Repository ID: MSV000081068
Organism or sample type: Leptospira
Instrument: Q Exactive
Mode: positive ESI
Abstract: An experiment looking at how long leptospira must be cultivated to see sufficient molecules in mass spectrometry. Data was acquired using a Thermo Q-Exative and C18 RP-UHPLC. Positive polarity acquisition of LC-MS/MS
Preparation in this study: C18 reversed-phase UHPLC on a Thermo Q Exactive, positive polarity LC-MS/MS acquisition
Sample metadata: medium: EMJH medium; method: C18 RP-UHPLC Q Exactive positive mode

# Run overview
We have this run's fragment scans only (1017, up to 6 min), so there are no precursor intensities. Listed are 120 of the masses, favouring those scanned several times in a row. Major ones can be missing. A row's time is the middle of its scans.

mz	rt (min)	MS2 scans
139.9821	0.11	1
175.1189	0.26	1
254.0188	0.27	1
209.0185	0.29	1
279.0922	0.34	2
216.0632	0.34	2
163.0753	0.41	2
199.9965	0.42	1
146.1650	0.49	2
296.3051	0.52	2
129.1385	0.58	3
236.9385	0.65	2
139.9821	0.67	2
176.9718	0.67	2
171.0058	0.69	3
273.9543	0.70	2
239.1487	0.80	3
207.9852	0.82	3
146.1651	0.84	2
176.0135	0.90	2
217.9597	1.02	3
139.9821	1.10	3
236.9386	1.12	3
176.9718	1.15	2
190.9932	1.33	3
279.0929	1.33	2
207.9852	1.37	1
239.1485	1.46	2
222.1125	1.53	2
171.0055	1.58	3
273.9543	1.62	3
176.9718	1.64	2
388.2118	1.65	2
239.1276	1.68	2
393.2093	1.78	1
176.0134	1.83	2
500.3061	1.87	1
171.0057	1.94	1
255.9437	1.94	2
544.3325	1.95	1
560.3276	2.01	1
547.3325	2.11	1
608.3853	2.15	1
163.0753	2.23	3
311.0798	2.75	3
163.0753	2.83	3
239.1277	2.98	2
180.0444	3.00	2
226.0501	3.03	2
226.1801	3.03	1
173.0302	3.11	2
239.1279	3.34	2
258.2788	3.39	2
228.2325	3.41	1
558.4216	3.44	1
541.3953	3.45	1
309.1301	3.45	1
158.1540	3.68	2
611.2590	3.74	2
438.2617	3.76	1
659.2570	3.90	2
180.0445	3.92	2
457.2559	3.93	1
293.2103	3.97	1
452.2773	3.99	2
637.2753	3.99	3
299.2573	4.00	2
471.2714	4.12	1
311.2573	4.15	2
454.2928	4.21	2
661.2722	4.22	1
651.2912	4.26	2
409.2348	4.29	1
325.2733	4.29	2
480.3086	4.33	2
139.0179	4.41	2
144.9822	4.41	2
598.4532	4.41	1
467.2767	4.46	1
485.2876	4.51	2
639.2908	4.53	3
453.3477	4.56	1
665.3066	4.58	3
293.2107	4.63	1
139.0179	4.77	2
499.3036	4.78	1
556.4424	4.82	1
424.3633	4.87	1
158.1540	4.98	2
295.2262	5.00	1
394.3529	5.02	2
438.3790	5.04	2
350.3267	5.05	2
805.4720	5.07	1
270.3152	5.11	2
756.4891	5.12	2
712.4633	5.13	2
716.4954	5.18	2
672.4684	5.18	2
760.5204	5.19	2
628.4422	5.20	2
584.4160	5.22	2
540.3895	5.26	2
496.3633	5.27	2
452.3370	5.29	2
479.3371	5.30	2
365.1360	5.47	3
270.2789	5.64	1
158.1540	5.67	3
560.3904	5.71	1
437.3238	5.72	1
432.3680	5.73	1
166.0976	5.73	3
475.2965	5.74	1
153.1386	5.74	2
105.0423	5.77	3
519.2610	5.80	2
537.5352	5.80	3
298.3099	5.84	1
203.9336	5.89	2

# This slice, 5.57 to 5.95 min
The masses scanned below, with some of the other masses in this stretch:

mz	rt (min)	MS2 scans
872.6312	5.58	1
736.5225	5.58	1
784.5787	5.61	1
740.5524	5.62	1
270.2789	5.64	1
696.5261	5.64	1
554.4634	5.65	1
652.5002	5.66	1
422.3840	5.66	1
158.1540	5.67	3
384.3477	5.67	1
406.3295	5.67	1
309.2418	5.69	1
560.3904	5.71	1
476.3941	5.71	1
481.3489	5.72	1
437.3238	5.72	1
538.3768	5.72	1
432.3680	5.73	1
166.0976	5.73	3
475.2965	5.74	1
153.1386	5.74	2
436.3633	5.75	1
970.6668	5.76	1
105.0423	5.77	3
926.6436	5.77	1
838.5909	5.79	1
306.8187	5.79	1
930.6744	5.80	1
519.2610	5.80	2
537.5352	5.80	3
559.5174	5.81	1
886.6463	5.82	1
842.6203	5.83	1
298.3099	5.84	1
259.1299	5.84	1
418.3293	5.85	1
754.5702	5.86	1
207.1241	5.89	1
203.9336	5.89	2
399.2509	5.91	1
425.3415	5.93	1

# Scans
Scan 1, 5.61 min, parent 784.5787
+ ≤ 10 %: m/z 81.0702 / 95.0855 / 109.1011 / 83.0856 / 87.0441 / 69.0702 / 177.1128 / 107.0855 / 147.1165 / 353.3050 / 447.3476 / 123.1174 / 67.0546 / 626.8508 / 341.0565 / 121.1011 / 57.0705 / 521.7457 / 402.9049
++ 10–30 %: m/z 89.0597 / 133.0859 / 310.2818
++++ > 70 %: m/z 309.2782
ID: Likely formula C40H78O13 ([M+NH4]+, ion C40H82NO13+).
Chance of each structure for C40H78O13 [M+NH4]+: CCCCCCCCC=CCCCCCCCC(=O)OCCOCCOCCOCCOCCOCCOCCOCCOCCOCCOCCO (in silico) (20%); none of these (80%)

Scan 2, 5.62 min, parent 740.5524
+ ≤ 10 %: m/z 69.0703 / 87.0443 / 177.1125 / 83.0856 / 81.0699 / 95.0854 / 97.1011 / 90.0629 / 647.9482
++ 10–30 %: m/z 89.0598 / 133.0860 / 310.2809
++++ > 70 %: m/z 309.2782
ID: Likely formula C38H74O12 ([M+NH4]+, ion C38H78NO12+).
Chance of each structure for C38H74O12 [M+NH4]+: CCCCCCCCC=CCCCCCCCC(=O)OCCOCCOCCOCCOCCOCCOCCOCCOCCOCCO (in silico) (22%); none of these (78%)

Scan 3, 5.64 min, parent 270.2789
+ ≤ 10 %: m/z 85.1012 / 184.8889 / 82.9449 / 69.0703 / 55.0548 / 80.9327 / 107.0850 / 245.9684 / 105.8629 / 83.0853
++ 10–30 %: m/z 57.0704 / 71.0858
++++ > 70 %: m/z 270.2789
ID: Ion formula C17H36NO+; adduct and structure open.

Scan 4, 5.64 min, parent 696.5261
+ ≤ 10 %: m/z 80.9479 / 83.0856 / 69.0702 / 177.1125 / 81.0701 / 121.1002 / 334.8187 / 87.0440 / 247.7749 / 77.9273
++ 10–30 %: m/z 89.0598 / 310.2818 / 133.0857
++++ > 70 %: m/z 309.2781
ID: Tentatively CCCCCCCCC=CCCCCCCCC(=O)OCCOCCOCCOCCOCCOCCOCCOCCOCCO or a related isomer (C36H70O11, [M+NH4]+).

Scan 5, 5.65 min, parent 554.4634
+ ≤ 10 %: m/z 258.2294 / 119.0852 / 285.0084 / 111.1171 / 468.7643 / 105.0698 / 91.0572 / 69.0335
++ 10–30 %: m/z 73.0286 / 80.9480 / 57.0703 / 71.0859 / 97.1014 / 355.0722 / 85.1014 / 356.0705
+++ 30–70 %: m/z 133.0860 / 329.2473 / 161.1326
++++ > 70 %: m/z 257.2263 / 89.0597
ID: Tentative composition C29H64NO8+. The call may need more than this one scan.
Chance of each structure for C29H60O8 [M+NH4]+: CCCCCCCCCCOCC(C)OCC(C)OCC(C)OCC(C)OCC(C)OCCOCCO (in silico) (12%); none of these (88%)

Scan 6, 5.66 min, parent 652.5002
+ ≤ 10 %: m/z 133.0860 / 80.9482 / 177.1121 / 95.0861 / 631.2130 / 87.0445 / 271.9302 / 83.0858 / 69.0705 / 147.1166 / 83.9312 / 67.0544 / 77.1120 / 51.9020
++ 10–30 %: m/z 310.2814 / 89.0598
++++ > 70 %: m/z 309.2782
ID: Tentatively CCCCCCCCC=CCCCCCCCC(=O)OCCOCCOCCOCCOCCOCCOCCOCCO or a related isomer (C34H66O10, [M+NH4]+).

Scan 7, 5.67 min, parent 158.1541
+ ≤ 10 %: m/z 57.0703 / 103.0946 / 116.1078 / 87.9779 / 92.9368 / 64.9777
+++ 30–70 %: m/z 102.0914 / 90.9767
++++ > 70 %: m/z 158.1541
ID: Assigned ions: 102.0914 C5H12NO+, 57.0703 C4H9+. Likely formula C9H19NO ([M+H]+, ion C9H20NO+).
Chance of each structure for C9H19NO [M+H]+: 3-methyl-N-(2-methylpropyl)butanamide, CC(C)CNC(=O)CC(C)C (4%); N,N-dibutylformamide, CCCCN(C=O)CCCC (4%); N-(2-methylpropyl)pentanamide, CCCCC(=O)NCC(C)C (4%); none of these (88%)

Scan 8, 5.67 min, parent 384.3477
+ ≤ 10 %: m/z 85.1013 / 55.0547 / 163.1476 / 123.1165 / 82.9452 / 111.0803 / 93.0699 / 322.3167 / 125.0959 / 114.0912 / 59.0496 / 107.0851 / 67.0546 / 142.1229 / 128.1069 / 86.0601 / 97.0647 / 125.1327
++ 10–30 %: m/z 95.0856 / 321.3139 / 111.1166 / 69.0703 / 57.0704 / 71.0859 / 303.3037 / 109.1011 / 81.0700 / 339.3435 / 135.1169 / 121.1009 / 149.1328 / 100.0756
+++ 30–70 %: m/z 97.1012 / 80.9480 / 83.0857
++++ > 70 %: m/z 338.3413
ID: Assigned product ions: 338.3413 C22H44NO+, 97.1012 C7H13+, 95.0856 C7H11+, 83.0857 C6H11+. Likely formula C23H45NO3 ([M+H]+, ion C23H46NO3+).
Chance of each structure for C23H45NO3 [M+H]+: 23-amino-23-oxotricosanoic acid, NC(=O)CCCCCCCCCCCCCCCCCCCCCC(=O)O (14%); none of these (86%)

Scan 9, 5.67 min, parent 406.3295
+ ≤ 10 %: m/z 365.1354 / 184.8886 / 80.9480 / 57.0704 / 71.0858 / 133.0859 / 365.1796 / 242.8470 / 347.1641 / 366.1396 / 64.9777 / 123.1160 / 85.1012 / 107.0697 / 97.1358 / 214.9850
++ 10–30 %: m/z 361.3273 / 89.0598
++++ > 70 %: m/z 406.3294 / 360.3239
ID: Comes out with scan 8, and together they fit one molecule, C23H45NO3, as [M+H]+ there and [M+Na]+ here. So this ion is probably C23H45NNaO3+.

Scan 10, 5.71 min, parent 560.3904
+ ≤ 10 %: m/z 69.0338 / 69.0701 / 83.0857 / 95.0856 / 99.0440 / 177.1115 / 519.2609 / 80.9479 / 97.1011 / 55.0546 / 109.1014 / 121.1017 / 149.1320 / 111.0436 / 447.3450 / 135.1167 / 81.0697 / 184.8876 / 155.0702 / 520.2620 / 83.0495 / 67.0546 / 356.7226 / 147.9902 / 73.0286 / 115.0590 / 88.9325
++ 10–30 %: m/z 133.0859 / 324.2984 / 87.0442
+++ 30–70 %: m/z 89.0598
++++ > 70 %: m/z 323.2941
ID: Small ions: 133.0859 C6H13O3+, 89.0598 C4H9O2+, 87.0442 C4H7O2+, 69.0701 C5H9+, 69.0338 C4H5O+. Possible markers: 133.0859 (polyethylene glycol unit), 89.0598 (polyethylene glycol unit). Tentative formulas, best first: C28H54N3O8+, score 0.52.

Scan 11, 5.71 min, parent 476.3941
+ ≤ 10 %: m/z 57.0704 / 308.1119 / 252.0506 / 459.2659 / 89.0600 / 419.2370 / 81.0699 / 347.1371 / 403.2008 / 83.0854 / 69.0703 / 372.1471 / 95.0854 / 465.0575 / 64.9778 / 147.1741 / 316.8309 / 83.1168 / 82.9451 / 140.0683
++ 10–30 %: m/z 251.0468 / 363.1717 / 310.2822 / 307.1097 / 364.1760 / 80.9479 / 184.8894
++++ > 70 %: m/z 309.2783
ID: Tentative composition C26H54NO6+. This ion alone may not settle the call. Some main peaks are unassigned, so the spectrum may be mixed.

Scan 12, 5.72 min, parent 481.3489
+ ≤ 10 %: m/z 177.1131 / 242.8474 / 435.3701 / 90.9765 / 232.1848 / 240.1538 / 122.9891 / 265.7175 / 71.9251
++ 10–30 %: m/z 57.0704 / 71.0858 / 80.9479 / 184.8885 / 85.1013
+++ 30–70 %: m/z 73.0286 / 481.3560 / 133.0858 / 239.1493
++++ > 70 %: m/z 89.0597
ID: Small ions: 133.0858 C6H13O3+, 89.0597 C4H9O2+, 73.0286 C3H5O2+, 71.0858 C5H11+, 57.0704 C4H9+. Possible markers: 133.0858 (polyethylene glycol unit), 89.0597 (polyethylene glycol unit).

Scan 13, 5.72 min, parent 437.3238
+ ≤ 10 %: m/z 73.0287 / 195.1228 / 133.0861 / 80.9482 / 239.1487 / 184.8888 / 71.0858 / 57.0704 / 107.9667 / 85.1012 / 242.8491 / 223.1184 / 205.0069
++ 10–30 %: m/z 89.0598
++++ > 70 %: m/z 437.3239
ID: Small ions: 133.0861 C6H13O3+, 89.0598 C4H9O2+, 73.0287 C3H5O2+, 71.0858 C5H11+, 57.0704 C4H9+. Possible markers: 133.0861 (polyethylene glycol unit), 89.0598 (polyethylene glycol unit). Tentative formulas, best first: C24H46NaO5+, score 0.11.

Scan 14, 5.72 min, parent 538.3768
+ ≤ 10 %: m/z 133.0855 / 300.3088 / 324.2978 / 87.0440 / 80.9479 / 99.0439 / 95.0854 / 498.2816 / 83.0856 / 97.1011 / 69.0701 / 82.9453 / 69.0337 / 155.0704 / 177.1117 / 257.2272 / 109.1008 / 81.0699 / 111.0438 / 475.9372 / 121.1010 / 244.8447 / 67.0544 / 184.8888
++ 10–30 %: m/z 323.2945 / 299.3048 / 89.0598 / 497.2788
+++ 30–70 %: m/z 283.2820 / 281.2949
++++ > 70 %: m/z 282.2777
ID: Small ions: 89.0598 C4H9O2+, 87.0440 C4H7O2+.

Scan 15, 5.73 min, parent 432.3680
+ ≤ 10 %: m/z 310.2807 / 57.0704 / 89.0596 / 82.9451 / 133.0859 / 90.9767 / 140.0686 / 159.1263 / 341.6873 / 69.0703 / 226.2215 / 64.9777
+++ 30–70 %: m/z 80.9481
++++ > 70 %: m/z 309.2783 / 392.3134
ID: Small ions: 133.0859 C6H13O3+, 89.0596 C4H9O2+, 57.0704 C4H9+.

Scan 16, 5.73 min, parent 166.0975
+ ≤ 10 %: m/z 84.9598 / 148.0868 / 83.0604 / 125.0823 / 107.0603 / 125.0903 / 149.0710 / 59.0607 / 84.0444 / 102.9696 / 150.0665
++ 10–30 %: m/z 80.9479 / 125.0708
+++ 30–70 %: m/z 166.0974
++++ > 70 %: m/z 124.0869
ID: Likely formula C8H11N3O ([M+H]+, ion C8H12N3O+).
Chance of each structure for C8H11N3O [M+H]+: N-(2,5-dimethylpyrimidin-4-yl)acetamide, CC(=O)Nc1nc(C)ncc1C (in silico) (9%); CC(=O)Nc1cnc(C)nc1C (in silico) (4%); CC(=O)Nc1nc(C)cnc1C (in silico) (4%); none of these (83%)

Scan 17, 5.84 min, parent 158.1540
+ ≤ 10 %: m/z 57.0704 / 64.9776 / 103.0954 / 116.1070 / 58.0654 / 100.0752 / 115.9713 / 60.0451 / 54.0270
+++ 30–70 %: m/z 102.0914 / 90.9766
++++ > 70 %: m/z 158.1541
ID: Likely formula C9H19NO ([M+H]+, ion C9H20NO+).
Chance of each structure for C9H19NO [M+H]+: 3-methyl-N-(2-methylpropyl)butanamide, CC(C)CNC(=O)CC(C)C (4%); N,N-dibutylformamide, CCCCN(C=O)CCCC (4%); N-(2-methylpropyl)pentanamide, CCCCC(=O)NCC(C)C (4%); none of these (88%)

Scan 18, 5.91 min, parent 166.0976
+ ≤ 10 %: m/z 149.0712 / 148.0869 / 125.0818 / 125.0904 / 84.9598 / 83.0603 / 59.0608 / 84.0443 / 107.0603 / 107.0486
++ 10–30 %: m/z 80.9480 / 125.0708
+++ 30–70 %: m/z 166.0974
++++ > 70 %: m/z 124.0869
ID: Ion formula C8H12N3O+; adduct and structure open.

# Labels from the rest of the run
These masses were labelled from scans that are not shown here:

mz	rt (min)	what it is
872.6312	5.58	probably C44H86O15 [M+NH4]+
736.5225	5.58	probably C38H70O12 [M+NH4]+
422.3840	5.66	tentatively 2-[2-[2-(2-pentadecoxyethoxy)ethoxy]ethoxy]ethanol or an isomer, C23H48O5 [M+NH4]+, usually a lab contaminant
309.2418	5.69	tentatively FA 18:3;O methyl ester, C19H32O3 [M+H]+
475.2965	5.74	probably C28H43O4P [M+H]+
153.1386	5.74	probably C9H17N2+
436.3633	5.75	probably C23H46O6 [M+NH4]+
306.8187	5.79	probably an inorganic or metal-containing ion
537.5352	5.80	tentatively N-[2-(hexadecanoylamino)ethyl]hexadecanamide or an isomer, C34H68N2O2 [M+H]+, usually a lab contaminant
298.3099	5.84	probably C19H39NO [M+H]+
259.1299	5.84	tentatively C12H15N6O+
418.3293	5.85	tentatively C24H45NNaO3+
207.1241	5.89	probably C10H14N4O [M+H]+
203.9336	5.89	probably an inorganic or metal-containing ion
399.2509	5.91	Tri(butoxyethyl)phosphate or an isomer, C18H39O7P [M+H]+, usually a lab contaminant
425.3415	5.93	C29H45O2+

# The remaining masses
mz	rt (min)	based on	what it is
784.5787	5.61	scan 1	probably C40H78O13 [M+NH4]+
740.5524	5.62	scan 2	probably C38H74O12 [M+NH4]+
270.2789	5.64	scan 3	C17H36NO+
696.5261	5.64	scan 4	tentatively CCCCCCCCC=CCCCCCCCC(=O)OCCOCCOCCOCCOCCOCCOCCOCCOCCO or an isomer, C36H70O11 [M+NH4]+, usually a lab contaminant
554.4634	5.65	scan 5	tentatively C29H64NO8+
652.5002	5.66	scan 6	tentatively CCCCCCCCC=CCCCCCCCC(=O)OCCOCCOCCOCCOCCOCCOCCOCCO or an isomer, C34H66O10 [M+NH4]+, usually a lab contaminant
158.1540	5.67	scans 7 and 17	probably C9H19NO [M+H]+
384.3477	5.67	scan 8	probably C23H45NO3 [M+H]+
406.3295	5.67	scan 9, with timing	probably [M+Na]+ of the molecule that gives 384.3477 (C23H45NO3)
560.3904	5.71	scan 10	not assigned
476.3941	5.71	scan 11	tentatively C26H54NO6+ (the spectrum may be mixed)
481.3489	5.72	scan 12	not assigned
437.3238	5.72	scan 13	not assigned
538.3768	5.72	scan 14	not assigned
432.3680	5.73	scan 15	not assigned
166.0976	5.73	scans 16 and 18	probably C8H11N3O [M+H]+
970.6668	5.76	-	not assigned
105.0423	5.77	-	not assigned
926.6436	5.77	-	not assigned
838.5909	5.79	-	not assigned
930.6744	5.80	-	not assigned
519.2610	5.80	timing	probably [M+2Na-H]+ of the molecule that gives 475.2965 (C28H43O4P)
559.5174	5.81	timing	probably [M+Na]+ of the molecule that gives 537.5352 (tentatively N-[2-(hexadecanoylamino)ethyl]hexadecanamide or an isomer), usually a lab contaminant
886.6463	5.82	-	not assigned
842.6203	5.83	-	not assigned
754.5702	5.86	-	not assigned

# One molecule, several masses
- At 5.67 min, 2 masses probably come from one molecule, C23H45NO3: 384.3477 [M+H]+ and 406.3295 [M+Na]+.
- At 5.74 min, 2 masses probably come from one molecule, C28H43O4P: 475.2965 [M+H]+ and 519.2610 [M+2Na-H]+.
- At 5.80 min, 2 masses probably come from one molecule, tentatively N-[2-(hexadecanoylamino)ethyl]hexadecanamide or an isomer (C34H68N2O2), usually a lab contaminant: 537.5352 [M+H]+ and 559.5174 [M+Na]+.